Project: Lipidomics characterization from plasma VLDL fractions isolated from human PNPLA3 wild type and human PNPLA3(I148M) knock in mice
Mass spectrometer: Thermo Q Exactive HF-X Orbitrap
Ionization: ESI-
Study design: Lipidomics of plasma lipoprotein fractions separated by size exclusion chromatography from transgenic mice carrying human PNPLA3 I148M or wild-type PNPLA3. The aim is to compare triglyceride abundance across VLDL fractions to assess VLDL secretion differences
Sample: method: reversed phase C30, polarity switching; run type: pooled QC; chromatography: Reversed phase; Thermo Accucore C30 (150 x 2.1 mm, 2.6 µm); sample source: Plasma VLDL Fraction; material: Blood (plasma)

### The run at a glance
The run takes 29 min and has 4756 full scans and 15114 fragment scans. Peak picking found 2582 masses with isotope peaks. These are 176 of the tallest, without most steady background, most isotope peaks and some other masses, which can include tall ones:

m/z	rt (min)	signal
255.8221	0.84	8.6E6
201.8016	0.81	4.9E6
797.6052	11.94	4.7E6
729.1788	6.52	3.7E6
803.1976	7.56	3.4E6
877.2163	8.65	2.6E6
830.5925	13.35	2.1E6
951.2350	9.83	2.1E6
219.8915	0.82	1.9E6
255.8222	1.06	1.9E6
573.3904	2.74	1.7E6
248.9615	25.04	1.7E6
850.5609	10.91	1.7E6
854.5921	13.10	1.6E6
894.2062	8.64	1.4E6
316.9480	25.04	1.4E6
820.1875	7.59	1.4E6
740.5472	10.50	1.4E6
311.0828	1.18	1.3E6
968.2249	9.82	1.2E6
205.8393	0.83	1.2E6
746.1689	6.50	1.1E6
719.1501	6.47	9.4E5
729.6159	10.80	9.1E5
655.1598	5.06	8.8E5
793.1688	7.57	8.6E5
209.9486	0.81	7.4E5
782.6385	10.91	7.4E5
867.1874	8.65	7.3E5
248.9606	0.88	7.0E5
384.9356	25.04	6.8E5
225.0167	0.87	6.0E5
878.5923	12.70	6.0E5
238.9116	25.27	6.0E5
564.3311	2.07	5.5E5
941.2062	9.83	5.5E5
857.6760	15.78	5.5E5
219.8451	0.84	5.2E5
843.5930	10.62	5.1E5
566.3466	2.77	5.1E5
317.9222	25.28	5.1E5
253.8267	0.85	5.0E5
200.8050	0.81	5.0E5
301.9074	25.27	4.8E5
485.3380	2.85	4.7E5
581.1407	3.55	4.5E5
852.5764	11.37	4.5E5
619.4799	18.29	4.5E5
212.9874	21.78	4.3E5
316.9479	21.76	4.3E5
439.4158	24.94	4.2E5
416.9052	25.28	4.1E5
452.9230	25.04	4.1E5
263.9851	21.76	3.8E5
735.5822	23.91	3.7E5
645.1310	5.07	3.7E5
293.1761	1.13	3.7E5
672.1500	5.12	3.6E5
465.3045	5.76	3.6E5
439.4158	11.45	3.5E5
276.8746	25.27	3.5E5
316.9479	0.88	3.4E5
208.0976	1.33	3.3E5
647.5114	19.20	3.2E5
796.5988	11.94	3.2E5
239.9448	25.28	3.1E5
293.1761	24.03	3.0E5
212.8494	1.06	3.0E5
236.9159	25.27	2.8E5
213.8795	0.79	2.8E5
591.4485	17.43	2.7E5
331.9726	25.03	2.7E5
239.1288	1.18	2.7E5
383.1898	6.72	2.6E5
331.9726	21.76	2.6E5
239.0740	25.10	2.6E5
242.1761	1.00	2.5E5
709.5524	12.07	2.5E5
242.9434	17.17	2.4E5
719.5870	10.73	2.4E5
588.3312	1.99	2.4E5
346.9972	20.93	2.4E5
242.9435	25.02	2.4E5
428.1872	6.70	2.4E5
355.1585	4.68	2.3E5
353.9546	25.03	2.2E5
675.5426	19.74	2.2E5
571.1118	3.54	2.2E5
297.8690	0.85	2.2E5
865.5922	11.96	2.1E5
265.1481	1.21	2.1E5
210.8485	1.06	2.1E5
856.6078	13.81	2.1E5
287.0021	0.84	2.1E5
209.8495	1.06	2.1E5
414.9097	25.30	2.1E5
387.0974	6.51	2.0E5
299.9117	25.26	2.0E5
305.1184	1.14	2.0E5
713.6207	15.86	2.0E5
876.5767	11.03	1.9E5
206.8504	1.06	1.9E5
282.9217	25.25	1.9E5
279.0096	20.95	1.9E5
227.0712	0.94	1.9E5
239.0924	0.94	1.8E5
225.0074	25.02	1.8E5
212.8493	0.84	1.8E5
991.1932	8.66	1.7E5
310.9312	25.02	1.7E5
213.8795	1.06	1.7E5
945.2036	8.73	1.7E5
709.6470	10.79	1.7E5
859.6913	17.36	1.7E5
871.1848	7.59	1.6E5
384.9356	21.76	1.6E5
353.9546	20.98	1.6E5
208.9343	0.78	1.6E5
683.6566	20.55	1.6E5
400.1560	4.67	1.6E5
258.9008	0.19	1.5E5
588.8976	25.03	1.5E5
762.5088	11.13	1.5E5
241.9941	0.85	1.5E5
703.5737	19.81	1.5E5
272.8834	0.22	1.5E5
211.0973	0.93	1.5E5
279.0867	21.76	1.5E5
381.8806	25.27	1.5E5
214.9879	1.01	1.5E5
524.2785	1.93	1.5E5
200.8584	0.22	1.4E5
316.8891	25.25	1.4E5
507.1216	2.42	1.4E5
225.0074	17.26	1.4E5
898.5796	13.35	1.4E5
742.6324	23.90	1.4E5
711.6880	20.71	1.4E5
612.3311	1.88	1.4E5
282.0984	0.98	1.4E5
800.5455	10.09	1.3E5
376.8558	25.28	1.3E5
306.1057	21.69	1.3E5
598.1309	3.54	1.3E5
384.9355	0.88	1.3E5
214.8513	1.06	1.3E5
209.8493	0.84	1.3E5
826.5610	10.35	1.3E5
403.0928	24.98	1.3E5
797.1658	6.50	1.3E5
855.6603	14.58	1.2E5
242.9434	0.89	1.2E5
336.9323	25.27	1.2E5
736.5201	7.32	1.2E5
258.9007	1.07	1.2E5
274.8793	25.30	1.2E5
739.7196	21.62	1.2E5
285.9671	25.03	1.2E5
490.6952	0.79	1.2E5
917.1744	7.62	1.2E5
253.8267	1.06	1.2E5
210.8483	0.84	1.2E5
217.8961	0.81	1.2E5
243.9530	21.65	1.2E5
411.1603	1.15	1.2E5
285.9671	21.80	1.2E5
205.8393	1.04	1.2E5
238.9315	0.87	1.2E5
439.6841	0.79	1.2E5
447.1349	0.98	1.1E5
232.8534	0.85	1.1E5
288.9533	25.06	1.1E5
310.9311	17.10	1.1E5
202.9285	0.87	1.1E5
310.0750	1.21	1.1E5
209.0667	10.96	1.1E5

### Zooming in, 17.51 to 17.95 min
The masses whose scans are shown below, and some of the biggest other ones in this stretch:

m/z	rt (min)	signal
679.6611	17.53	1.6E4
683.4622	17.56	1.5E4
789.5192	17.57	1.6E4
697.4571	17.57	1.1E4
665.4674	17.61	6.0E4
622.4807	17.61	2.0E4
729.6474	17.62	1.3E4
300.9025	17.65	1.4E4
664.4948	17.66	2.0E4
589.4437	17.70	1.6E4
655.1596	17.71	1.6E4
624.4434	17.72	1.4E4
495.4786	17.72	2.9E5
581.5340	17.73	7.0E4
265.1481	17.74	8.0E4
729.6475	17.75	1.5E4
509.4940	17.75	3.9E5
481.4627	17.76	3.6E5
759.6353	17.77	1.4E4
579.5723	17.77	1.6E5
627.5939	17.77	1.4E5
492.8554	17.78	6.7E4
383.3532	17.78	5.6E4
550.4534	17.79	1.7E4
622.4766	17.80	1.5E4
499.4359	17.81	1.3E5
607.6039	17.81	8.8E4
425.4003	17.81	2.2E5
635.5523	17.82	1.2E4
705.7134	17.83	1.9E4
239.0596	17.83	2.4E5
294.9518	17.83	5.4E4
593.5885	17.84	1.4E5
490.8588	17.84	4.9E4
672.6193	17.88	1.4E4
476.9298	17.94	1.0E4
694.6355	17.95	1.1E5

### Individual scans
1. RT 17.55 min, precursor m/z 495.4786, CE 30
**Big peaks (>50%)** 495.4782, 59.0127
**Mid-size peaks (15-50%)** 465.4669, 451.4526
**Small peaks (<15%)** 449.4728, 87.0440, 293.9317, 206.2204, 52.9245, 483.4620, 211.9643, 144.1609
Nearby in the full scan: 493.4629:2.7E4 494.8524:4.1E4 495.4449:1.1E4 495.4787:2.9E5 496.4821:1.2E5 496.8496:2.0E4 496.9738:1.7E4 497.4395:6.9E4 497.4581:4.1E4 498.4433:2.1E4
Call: The ion is C32H63O3-.

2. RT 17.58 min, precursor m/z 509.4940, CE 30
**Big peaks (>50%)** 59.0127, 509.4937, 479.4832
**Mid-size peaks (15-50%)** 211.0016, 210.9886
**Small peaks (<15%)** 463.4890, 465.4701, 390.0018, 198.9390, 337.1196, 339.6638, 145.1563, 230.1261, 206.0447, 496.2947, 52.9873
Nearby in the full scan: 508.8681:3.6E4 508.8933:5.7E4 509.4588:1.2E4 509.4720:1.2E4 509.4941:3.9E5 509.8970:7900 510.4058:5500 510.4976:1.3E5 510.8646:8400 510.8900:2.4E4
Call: Ion formula probably C33H65O3-. A better scan would help confirm this.

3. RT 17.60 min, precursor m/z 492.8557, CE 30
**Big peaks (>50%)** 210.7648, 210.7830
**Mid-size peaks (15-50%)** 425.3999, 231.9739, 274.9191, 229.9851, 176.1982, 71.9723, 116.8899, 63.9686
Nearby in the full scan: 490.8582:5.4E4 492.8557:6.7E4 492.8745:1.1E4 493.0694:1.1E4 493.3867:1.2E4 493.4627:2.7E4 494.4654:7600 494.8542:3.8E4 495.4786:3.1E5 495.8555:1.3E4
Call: Likely inorganic or metal-containing ion. Confidence 0.65.

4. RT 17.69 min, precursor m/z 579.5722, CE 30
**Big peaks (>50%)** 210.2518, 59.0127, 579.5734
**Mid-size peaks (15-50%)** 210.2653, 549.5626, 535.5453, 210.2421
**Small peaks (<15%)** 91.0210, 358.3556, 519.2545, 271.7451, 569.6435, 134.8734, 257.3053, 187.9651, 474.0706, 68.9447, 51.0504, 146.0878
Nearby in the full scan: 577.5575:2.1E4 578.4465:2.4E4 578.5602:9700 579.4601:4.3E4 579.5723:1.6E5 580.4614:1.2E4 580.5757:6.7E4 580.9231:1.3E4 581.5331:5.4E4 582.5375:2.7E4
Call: Ion formula probably C38H75O3-.

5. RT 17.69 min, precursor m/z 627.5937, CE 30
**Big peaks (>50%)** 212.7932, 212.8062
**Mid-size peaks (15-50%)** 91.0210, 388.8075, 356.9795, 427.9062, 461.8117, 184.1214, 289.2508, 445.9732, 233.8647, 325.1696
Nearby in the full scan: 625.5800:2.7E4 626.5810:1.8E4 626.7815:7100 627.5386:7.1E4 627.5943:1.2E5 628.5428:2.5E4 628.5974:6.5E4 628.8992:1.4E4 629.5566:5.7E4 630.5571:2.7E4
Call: Likely inorganic or metal-containing ion. Confidence 0.65.

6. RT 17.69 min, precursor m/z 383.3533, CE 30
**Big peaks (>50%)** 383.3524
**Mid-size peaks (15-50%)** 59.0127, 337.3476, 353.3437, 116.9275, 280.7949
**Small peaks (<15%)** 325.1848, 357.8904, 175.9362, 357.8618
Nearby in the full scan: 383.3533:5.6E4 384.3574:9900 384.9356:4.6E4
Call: The ion is C24H47O3-.

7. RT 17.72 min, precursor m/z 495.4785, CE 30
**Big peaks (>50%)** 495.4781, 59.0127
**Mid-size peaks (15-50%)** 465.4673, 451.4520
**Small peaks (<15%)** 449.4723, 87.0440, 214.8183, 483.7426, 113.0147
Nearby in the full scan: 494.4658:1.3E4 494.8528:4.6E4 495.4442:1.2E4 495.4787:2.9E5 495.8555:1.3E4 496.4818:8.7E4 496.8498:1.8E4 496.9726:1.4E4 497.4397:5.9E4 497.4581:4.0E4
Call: The ion is C32H63O3-. Confidence 0.99.
Peak assignments: 59.0127 = C2H3O2-; 87.0440 = C4H7O2-; 449.4723 = C31H61O- (loss of CH2O2); 451.4520 = C30H59O2- (loss of C2H4O); 465.4673 = C31H61O2- (loss of CH2O); 495.4781 = C32H63O3- precursor

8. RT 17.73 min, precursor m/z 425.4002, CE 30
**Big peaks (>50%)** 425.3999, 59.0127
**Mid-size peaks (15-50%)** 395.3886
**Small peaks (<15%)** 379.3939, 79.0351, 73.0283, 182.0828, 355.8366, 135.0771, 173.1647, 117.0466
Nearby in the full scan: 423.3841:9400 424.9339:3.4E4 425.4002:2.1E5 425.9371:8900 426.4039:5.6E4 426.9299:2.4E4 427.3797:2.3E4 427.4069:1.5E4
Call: The ion is C27H53O3-.

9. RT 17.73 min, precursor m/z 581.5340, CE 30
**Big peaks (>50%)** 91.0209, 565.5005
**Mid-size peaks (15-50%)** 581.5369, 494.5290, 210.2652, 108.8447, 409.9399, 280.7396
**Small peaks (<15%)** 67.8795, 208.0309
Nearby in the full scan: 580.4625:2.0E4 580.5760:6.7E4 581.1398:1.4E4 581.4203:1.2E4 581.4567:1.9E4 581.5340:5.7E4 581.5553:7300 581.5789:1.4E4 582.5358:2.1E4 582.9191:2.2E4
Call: Likely inorganic or metal-containing ion. Confidence 0.65. The spectrum may be mixed.

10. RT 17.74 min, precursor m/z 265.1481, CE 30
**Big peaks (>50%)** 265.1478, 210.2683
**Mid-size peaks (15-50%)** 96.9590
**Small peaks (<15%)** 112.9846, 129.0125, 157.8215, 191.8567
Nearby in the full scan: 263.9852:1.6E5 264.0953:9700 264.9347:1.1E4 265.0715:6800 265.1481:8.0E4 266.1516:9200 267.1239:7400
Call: The ion is C12H25O4S-. A better scan would help confirm this.

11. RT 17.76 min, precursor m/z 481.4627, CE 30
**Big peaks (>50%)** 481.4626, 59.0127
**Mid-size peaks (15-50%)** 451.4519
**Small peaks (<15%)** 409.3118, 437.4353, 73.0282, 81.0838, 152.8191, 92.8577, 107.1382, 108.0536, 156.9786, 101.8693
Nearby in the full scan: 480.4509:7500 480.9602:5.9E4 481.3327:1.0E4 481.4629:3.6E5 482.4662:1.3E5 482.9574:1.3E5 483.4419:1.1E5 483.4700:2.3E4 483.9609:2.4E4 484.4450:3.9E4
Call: The ion is C31H61O3-.

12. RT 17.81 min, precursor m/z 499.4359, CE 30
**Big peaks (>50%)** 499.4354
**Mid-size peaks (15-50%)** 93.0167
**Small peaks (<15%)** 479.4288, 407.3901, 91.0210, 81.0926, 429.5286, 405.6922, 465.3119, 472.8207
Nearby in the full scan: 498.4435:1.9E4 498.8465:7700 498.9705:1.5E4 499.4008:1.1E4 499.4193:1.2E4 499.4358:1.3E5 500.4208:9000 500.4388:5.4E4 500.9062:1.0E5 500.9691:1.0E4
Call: Ion formula probably C30H59O5-. This ion alone may not settle the call.

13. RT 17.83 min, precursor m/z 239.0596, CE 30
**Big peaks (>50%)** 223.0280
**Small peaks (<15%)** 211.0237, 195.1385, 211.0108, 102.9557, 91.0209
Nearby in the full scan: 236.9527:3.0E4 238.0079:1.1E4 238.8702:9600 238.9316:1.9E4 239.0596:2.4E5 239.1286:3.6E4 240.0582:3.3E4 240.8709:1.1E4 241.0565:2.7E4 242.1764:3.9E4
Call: Candidate ion formulas, none certain: C8H15O6S-, score 0.28. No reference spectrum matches.

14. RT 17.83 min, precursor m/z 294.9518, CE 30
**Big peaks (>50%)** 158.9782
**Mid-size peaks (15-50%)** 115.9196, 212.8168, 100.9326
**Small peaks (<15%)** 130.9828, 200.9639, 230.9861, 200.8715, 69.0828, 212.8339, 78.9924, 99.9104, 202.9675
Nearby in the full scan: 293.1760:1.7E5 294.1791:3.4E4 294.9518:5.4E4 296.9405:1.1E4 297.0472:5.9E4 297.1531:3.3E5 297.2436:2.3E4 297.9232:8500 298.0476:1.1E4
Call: Likely inorganic or metal-containing ion. A better scan would help confirm this. Confidence 0.74.

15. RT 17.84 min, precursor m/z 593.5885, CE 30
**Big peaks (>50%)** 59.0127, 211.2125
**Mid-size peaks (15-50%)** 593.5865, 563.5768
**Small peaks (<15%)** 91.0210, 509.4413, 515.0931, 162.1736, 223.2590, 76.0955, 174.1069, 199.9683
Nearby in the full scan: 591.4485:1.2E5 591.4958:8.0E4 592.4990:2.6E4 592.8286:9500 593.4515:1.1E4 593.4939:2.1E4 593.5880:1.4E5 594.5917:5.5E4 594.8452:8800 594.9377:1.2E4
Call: Ion formula probably C39H77O3-.

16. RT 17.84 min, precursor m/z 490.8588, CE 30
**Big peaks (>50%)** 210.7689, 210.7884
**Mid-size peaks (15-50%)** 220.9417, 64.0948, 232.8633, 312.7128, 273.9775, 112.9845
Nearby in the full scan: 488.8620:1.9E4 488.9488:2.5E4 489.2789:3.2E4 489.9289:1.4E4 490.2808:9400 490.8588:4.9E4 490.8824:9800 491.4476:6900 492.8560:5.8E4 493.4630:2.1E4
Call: Likely inorganic or metal-containing ion. Confidence 0.65.

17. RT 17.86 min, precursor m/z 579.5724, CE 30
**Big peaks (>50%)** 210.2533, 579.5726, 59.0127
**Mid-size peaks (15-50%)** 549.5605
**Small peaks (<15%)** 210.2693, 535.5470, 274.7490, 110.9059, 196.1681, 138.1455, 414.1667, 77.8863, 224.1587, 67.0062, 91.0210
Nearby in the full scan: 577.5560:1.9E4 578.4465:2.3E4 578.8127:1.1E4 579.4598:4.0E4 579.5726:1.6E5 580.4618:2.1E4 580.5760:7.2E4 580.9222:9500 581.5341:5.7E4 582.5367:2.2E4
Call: Ion formula probably C38H75O3-.

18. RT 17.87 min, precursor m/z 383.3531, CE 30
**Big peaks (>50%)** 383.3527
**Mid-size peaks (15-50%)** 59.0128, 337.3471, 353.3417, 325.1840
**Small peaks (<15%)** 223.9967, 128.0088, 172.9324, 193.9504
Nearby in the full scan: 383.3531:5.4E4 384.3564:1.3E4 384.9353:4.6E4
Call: The ion is C24H47O3-. Confidence 0.98.
Peak assignments: 59.0128 = C2H3O2-; 337.3471 = C23H45O- (loss of CH2O2); 353.3417 = C23H45O2- (loss of CH2O); 383.3527 = C24H47O3- precursor

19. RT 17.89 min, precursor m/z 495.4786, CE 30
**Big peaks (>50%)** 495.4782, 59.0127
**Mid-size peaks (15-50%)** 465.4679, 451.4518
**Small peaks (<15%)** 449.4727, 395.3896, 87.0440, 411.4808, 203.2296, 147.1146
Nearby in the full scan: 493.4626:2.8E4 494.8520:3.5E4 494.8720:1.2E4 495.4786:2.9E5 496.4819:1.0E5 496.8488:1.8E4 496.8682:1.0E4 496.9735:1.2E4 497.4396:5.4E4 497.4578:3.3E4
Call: The ion is C32H63O3-. Confidence 0.99.
Peak assignments: 87.0440 = C4H7O2-; 395.3896 = C26H51O2- (loss of C6H12O); 449.4727 = C31H61O- (loss of CH2O2); 451.4518 = C30H59O2- (loss of C2H4O); 465.4679 = C31H61O2- (loss of CH2O); 495.4782 = C32H63O3- precursor

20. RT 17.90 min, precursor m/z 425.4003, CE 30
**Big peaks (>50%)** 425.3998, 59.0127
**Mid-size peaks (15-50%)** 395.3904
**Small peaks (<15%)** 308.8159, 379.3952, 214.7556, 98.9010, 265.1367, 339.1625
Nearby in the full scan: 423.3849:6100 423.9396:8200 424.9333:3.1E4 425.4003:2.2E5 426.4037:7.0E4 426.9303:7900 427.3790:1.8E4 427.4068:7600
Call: The ion is C27H53O3-.

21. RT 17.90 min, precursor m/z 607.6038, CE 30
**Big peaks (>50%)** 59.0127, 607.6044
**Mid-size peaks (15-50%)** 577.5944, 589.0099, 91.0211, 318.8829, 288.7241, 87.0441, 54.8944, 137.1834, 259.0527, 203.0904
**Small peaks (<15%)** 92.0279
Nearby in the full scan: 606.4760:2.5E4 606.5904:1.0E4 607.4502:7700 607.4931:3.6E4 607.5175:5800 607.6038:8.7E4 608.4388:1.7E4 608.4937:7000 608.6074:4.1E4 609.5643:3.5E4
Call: Ion formula probably C40H79O3-. A better scan would help confirm this.

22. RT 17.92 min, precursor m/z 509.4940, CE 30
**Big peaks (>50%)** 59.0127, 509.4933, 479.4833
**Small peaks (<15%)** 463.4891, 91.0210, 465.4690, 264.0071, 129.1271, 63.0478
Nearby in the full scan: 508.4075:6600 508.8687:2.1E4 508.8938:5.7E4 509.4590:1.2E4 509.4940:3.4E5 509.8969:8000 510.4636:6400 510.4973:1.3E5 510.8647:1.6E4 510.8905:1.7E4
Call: Ion formula probably C33H65O3-.

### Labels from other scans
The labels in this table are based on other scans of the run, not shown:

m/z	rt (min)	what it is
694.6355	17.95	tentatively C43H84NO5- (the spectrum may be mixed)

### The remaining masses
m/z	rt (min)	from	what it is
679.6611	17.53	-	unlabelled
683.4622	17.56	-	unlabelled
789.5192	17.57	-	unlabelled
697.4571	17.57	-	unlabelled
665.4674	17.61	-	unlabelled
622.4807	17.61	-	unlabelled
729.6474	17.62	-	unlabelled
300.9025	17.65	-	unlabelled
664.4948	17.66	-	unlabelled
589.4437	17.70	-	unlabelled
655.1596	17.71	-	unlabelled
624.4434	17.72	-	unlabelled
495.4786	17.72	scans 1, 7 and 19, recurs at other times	probably C32H63O3- (perhaps background, or a peak's tail)
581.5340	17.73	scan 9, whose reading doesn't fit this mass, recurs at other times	unlabelled (perhaps background, or a peak's tail)
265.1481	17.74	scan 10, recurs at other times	probably C12H25O4S- (perhaps background, or a peak's tail)
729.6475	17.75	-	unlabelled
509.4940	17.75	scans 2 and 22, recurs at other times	tentatively C33H65O3- (perhaps background, or a peak's tail)
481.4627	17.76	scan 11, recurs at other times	probably C31H61O3- (perhaps background, or a peak's tail)
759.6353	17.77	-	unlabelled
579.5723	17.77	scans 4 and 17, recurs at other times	tentatively C38H75O3- (perhaps background, or a peak's tail)
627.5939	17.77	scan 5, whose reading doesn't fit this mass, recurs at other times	unlabelled (perhaps background, or a peak's tail)
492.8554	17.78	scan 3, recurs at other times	probably an inorganic or metal-containing ion (perhaps background, or a peak's tail)
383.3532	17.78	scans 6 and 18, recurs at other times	probably C24H47O3- (perhaps background, or a peak's tail)
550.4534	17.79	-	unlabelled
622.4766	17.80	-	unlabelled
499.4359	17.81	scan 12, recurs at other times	tentatively C30H59O5- (perhaps background, or a peak's tail)
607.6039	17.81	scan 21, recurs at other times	tentatively C40H79O3- (perhaps background, or a peak's tail)
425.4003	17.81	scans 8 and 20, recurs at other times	probably C27H53O3- (perhaps background, or a peak's tail)
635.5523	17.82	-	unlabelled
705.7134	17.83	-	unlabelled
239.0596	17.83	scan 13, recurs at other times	unlabelled (perhaps background, or a peak's tail)
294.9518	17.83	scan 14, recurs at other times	probably an inorganic or metal-containing ion (perhaps background, or a peak's tail)
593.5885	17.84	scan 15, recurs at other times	tentatively C39H77O3- (perhaps background, or a peak's tail)
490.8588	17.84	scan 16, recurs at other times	probably an inorganic or metal-containing ion (perhaps background, or a peak's tail)
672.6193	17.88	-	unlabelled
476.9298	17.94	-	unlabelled